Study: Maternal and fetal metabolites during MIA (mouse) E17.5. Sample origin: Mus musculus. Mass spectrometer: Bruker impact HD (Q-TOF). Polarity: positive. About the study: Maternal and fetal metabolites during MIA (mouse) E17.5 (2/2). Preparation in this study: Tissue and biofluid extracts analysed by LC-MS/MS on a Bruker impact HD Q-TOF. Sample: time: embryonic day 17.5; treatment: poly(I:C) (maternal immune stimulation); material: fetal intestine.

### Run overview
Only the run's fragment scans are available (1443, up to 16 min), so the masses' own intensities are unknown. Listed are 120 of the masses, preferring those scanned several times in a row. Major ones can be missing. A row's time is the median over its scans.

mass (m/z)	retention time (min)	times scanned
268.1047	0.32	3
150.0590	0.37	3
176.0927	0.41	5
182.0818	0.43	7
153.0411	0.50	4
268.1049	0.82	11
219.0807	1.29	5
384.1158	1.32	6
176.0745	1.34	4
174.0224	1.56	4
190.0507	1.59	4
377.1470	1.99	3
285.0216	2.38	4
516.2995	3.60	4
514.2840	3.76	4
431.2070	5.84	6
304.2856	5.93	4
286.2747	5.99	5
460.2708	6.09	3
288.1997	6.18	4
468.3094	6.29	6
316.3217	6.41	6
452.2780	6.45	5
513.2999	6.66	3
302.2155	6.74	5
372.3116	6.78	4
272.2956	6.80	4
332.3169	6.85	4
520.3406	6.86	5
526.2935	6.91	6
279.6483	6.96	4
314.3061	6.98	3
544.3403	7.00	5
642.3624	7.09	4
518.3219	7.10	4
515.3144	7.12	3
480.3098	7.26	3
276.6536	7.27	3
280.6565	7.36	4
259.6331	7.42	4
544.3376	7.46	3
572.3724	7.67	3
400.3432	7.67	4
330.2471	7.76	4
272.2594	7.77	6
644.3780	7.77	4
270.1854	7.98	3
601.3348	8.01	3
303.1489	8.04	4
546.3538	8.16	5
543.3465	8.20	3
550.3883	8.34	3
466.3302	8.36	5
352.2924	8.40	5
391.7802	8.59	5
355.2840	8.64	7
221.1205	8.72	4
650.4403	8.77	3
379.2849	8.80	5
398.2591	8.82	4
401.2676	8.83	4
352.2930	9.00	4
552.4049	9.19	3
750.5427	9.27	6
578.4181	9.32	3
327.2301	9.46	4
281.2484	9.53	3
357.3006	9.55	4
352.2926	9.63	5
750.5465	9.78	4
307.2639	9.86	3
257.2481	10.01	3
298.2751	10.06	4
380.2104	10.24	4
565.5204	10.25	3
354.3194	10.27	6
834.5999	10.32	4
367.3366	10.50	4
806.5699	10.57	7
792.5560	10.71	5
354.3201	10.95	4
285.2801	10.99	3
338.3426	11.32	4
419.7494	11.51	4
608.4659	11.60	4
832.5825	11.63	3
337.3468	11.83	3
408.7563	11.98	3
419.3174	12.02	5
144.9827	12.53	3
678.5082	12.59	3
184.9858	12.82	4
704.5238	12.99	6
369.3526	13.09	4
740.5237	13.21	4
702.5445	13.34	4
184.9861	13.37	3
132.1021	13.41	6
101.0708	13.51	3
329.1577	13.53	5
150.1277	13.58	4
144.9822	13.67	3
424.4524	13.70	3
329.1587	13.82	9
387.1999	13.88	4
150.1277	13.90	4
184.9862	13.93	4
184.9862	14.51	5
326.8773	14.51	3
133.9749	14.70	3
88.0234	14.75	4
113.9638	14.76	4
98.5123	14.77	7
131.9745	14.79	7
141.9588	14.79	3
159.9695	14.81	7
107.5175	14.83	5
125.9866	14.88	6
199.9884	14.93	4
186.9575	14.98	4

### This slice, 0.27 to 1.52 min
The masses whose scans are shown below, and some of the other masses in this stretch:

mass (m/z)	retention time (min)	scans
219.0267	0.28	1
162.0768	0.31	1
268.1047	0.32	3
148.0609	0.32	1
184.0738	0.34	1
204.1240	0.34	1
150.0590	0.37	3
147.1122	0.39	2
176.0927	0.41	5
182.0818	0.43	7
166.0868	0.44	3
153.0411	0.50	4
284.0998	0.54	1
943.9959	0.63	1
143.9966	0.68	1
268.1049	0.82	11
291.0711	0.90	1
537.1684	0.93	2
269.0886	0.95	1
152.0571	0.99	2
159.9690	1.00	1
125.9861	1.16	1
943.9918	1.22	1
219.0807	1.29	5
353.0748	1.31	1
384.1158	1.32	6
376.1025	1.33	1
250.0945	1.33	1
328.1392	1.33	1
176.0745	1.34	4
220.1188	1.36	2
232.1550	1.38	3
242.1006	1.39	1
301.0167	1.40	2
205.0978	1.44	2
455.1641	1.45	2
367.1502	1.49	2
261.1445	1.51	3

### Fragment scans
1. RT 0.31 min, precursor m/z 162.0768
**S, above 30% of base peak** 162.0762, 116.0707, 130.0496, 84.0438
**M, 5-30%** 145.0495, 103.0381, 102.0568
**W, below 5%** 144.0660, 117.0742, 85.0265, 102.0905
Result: Likely formula C6H11NO4 ([M+H]+, ion C6H12NO4+). Confidence 0.99. Class: Carboxylic acids and derivatives.
Annotated peaks:
  84.0438: C4H6NO+ (C2H6O3 lost)
  116.0707: C5H10NO2+ (CH2O2 lost)
  130.0496: C5H8NO3+ (CH4O lost)
  144.0660: C6H10NO3+ (H2O lost)
  145.0495: C6H9O4+ (NH3 lost)
  162.0762: C6H12NO4+ (precursor)

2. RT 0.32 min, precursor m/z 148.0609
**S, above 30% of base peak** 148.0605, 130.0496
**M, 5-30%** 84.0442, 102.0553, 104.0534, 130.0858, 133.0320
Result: [M+H]+ of C5H9NO4: glutamic acid, NC(CCC(=O)O)C(=O)O. Confidence 0.95. Class: Carboxylic acids and derivatives.
Structure candidates for C5H9NO4 [M+H]+, most likely first:
  glutamic acid, NC(CCC(=O)O)C(=O)O: 95%
  other: 5%
Annotated peaks:
  84.0442: C4H6NO+ (CH2O2 + H2O lost)
  102.0553: C4H8NO2+ (CH2O2 lost)
  130.0496: C5H8NO3+ (H2O lost)
  148.0605: C5H10NO4+ (precursor)

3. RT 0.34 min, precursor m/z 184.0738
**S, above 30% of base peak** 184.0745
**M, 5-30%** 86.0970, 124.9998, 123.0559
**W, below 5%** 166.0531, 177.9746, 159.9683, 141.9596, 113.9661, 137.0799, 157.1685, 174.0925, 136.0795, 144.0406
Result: Ion formula C5H15NO4P+; adduct and structure open.

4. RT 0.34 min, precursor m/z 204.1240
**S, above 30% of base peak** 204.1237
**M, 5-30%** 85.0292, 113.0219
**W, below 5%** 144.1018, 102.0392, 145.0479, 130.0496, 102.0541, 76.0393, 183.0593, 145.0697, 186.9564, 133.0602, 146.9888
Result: Ion formula C9H18NO4+; adduct and structure open. Confidence 0.94.
Structure candidates for C9H18NO4 [M]+, most likely first:
  Acetylcarnitine, CC(=O)OC(CC(=O)O)C[N+](C)(C)C: 33%
  other: 67%
Annotated peaks:
  76.0393: C2H6NO2+
  85.0292: C4H5O2+
  130.0496: C5H8NO3+ (C4H10O lost)
  144.1018: C7H14NO2+ (C2H4O2 lost)
  204.1237: C9H18NO4+ (precursor)

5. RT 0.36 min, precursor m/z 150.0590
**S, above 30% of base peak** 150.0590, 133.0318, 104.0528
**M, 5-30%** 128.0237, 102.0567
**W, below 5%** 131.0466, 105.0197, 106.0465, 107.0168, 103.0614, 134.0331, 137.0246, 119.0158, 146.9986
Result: [M+H]+ of C5H11NO2S, probably Methionine, CSCCC(N)C(=O)O. Confidence 0.89. Class: Carboxylic acids and derivatives.
Structure candidates for C5H11NO2S [M+H]+, most likely first:
  Methionine, CSCCC(N)C(=O)O: 89%
  other: 11%
Annotated peaks:
  104.0528: C4H10NS+ (CH2O2 lost)
  107.0168: C3H7O2S+ (C2H5N lost)
  119.0158: C4H7O2S+ (CH5N lost)
  133.0318: C5H9O2S+ (NH3 lost)
  150.0590: C5H12NO2S+ (precursor)

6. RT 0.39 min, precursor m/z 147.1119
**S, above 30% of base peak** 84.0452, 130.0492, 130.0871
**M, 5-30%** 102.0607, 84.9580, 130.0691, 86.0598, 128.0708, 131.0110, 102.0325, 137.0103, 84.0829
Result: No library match. Formula: undetermined. By mass alone: 130.0871 C6H12NO2+, 86.0598 C4H8NO+.

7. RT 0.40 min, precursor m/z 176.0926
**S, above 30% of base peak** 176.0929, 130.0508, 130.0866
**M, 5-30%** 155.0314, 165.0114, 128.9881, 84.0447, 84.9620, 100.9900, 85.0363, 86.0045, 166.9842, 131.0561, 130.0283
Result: Likely formula C7H13NO4 ([M+H]+, ion C7H14NO4+).

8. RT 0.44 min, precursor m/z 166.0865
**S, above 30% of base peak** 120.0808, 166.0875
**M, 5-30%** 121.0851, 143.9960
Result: Likely formula C9H11NO2 ([M+H]+, ion C9H12NO2+). This scan alone may not settle the call. Confidence 0.90.
Structure candidates, most likely first:
  Cinnamic acid, O=C(O)C=Cc1ccccc1 as [M+NH4]+: 17%
  Phenylalanine, NC(Cc1ccccc1)C(=O)O as [M+H]+: 6%
  other: 77%
Annotated peaks:
  120.0808: C8H10N+ (CH2O2 lost)
  166.0875: C9H12NO2+ (precursor)

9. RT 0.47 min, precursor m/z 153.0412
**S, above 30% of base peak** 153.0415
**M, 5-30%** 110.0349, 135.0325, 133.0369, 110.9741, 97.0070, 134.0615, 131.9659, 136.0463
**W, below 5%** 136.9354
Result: Likely formula C5H4N4O2 ([M+H]+, ion C5H5N4O2+).

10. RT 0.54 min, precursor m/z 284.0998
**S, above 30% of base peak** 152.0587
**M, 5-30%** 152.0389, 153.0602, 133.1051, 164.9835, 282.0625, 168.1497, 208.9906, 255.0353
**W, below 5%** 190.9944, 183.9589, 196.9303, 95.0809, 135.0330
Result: Likely formula C10H13N5O5 ([M+H]+, ion C10H14N5O5+). Confidence 0.74.
Annotated peaks:
  152.0587: C7H8N2O2+•

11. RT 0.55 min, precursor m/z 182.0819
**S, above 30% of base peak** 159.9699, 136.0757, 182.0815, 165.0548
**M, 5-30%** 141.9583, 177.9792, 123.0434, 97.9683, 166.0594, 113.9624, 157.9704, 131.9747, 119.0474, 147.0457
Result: Ion formula C9H12NO3+; adduct and structure open.

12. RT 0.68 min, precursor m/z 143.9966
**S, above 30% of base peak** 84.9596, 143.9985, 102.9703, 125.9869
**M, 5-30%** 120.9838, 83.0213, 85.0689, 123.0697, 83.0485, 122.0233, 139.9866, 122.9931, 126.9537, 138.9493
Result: Reads as inorganic or metal-containing ion. Confidence 0.80.

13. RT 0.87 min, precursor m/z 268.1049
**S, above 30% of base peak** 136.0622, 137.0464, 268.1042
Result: [M+H]+ of C10H13N5O4, probably Adenosine, Nc1ncnc2c1ncn2C1OC(CO)C(O)C1O. Confidence 0.83. Class: Purine nucleosides.
Structure candidates for C10H13N5O4 [M+H]+, most likely first:
  Adenosine, Nc1ncnc2c1ncn2C1OC(CO)C(O)C1O: 83%
  other: 17%
Annotated peaks:
  136.0622: C5H6N5+ protonated adenine
  137.0464: C5H5N4O+
  268.1042: C10H14N5O4+ (precursor)

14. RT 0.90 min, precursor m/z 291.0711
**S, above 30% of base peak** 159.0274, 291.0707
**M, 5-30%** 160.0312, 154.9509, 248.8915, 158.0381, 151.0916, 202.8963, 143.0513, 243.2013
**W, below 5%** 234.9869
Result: [M+Na]+ of C10H12N4O5, probably Inosine, O=c1nc[nH]c2c1ncn2C1OC(CO)C(O)C1O. This ion alone may not settle the call. Confidence 0.80.

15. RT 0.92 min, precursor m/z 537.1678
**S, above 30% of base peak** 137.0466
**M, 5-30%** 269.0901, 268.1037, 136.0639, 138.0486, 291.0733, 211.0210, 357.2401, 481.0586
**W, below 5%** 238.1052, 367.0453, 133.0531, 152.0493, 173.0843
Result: Ion formula C20H25N8O10+; adduct and structure open. Confidence 0.91. Class: Purine nucleosides.
Annotated peaks:
  136.0639: C7H8N2O+•
  137.0466: C5H5N4O+
  152.0493: C11H6N+

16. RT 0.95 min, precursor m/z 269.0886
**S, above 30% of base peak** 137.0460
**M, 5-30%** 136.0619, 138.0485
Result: Appears at about the same time as scan 14, and together they fit one molecule, C10H12N4O5, as [M+Na]+ there and [M+H]+ here. [M+H]+ of C10H12N4O5: Inosine, O=c1nc[nH]c2c1ncn2C1OC(CO)C(O)C1O. Confidence 0.91. Class: Purine nucleosides.
Structure candidates for C10H12N4O5 [M+H]+, most likely first:
  Inosine, O=c1nc[nH]c2c1ncn2C1OC(CO)C(O)C1O: 91%
  other: 9%
Annotated peaks:
  137.0460: C5H5N4O+

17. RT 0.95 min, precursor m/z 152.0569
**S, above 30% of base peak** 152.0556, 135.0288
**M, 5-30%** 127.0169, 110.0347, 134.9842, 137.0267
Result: Ion formula C5H6N5O+; adduct and structure open.

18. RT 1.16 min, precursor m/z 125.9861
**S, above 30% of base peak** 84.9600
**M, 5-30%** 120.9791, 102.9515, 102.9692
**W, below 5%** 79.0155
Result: Reads as calcium adduct ion (CaC3H4NO2+). Confidence 0.89.

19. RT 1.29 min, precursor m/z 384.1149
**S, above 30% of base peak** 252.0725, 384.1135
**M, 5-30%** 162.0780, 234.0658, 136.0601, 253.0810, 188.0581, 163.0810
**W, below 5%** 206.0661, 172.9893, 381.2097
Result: Formula C14H17N5O8, ion [M+H]+. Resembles S-N6-succinyladenosine (O=C(O)CC(Nc1ncnc2c1ncn2C1OC(CO)C(O)C1O)C(=O)O) but not peak for peak; possibly an isomer.
Annotated peaks:
  136.0601: C4H10NO4+
  162.0780: C7H8N5+
  206.0661: C7H12NO6+
  384.1135: C14H18N5O8+ (precursor)

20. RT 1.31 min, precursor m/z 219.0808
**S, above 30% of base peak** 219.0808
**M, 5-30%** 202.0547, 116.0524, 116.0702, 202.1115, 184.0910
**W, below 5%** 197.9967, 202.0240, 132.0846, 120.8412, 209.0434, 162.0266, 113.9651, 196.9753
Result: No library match. Ranked ion formulas (unconfirmed): C8H15N2O3S+, score 0.57. If right, neutral C8H14N2O3S, [M+H]+. Under C8H15N2O3S+: fragment formulas: 202.0547 C8H12NO3S+, 132.0846 C6H14NS+, 116.0702 C5H10NO2+, 116.0524 C5H10NS+, 113.9651 C3NO2S+. Neutral losses: NH3 to 202.0547.

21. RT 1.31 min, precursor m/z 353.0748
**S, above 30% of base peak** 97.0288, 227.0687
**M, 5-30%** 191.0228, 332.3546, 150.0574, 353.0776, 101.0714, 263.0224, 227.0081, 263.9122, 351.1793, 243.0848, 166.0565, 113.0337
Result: Tentatively nicotinate mononucleotide, O=C([O-])c1ccc[n+](C2OC(COP(=O)(O)O)C(O)C2O)c1 (C11H14NO9P, [M+NH4]+). This scan alone may not settle the call. Confidence 0.52.
Structure candidates for C11H14NO9P [M+NH4]+, most likely first:
  nicotinate mononucleotide, O=C([O-])c1ccc[n+](C2OC(COP(=O)(O)O)C(O)C2O)c1: 52%
  other: 48%
Annotated peaks:
  97.0288: C5H5O2+
  101.0714: C4H9N2O+
  191.0228: C5H8N2O4P+
  227.0081: C4H8N2O7P+
  227.0687: C7H16O6P+
  263.0224: C11H8N2O4P+
  353.0776: C11H18N2O9P+ (precursor)

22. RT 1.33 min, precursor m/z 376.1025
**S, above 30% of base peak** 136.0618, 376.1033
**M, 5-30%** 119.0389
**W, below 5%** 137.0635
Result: Likely formula C12H18N5O7P ([M+H]+, ion C12H19N5O7P+). Confidence 0.92. Class: Purine nucleotides.
Structure candidates for C12H18N5O7P [M+H]+, most likely first:
  CCOP(=O)(O)OCC1OC(n2cnc3c(N)ncnc32)C(O)C1O: 26%
  other: 74%
Annotated peaks:
  136.0618: C5H6N5+
  376.1033: C12H19N5O7P+ (precursor)

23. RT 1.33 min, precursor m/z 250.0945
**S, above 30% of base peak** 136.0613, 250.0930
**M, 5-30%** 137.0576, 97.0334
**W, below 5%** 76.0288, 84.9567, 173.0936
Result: Tentative composition C10H12N5O3+. This scan alone may not settle the call. Confidence 0.80.
Structure candidates for C10H11N5O3 [M+H]+, most likely first:
  Nc1ncnc2c1ncn2C1OC(CO)C=C1O: 7%
  Nc1ncnc2c1ncn2C1C=C(O)C(CO)O1 (in silico): 4%
  other: 89%
Annotated peaks:
  136.0613: C5H6N5+
  250.0930: C10H12N5O3+ (precursor)

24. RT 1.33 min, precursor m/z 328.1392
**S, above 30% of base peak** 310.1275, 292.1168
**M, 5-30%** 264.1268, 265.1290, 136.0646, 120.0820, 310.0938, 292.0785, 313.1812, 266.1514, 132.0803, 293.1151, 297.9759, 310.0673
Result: Tentative composition C15H22NO7+.

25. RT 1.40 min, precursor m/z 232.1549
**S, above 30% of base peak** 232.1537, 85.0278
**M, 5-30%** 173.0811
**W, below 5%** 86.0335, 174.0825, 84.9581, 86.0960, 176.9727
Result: Ion formula C11H22NO4+; adduct and structure open. Confidence 1.00. Class: Fatty Acyls.
Annotated peaks:
  85.0278: C4H5O2+
  86.0960: C5H12N+
  173.0811: C8H13O4+ (C3H9N lost)
  232.1537: C11H22NO4+ (precursor)

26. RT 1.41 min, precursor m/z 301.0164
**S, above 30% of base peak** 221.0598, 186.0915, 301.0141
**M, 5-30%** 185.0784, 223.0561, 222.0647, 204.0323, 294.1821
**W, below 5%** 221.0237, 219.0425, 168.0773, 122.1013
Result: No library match. Ranked ion formulas (unconfirmed): C10H10ClN4O3S+, score 0.10. Neutral losses: SO3 to 221.0598.

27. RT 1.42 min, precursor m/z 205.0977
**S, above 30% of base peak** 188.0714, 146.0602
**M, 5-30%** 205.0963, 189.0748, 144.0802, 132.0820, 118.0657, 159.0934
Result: C11H12N2O2, seen as [M+H]+. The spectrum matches Tryptophan, NC(Cc1c[nH]c2ccccc12)C(=O)O (MSI level 2). Ambiguous: O=C(O)CNCc1c[nH]c2ccccc12 fits too.
Annotated peaks:
  118.0657: C8H8N+ (C3H5NO2 lost)
  132.0820: C9H10N+ (C2H3NO2 lost)
  144.0802: C10H10N+ (CH3NO2 lost)
  146.0602: C9H8NO+ (C2H5NO lost)
  188.0714: C11H10NO2+ (NH3 lost)
  205.0963: C11H13N2O2+ (precursor)

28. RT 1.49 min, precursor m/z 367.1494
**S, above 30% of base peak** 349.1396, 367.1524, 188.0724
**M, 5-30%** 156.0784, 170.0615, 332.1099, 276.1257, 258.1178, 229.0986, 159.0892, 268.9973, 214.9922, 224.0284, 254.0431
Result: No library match. Formula: undetermined. Neutral losses: H2O to 349.1396.

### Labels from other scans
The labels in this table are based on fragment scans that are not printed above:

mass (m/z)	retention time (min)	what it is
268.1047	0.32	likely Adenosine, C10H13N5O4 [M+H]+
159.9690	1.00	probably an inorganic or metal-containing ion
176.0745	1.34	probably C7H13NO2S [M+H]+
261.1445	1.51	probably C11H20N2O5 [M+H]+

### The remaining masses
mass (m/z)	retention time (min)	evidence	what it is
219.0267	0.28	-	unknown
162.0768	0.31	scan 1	probably C6H11NO4 [M+H]+
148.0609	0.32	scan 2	glutamic acid, C5H9NO4 [M+H]+
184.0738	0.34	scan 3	probably C5H15NO4P+
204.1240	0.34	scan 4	C9H18NO4+
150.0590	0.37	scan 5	likely Methionine, C5H11NO2S [M+H]+
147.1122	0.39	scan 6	unknown
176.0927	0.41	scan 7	probably C7H13NO4 [M+H]+
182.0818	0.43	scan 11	probably C9H12NO3+
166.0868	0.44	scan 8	probably C9H11NO2 [M+H]+
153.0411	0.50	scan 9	probably C5H4N4O2 [M+H]+
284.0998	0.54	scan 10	probably C10H13N5O5 [M+H]+
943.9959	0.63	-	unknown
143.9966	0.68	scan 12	probably an inorganic or metal-containing ion
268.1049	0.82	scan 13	likely Adenosine, C10H13N5O4 [M+H]+
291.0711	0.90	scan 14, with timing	probably [M+Na]+ of the molecule that gives 269.0886 (Inosine)
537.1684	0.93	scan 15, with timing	probably [2M+H]+ of the molecule that gives 269.0886 (Inosine)
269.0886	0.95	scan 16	Inosine, C10H12N4O5 [M+H]+
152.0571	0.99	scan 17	probably C5H6N5O+
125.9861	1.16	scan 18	probably a calcium adduct ion
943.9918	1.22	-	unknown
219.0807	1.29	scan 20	unknown
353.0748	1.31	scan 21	tentatively nicotinate mononucleotide, C11H14NO9P [M+NH4]+
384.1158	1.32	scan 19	tentatively S-N6-succinyladenosine or an isomer, C14H17N5O8 [M+H]+
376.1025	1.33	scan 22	probably C12H18N5O7P [M+H]+
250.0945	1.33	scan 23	tentatively C10H12N5O3+
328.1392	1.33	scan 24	tentatively C15H22NO7+
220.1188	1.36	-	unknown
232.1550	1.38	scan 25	C11H22NO4+
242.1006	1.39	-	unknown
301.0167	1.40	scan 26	unknown
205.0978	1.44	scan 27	putatively Tryptophan or an isomer, C11H12N2O2 [M+H]+
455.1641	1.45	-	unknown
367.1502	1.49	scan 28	unknown

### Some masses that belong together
- At 0.95 min, 3 masses probably come from one molecule, Inosine (C10H12N4O5): 269.0886 [M+H]+, 291.0711 [M+Na]+ and 537.1684 [2M+H]+.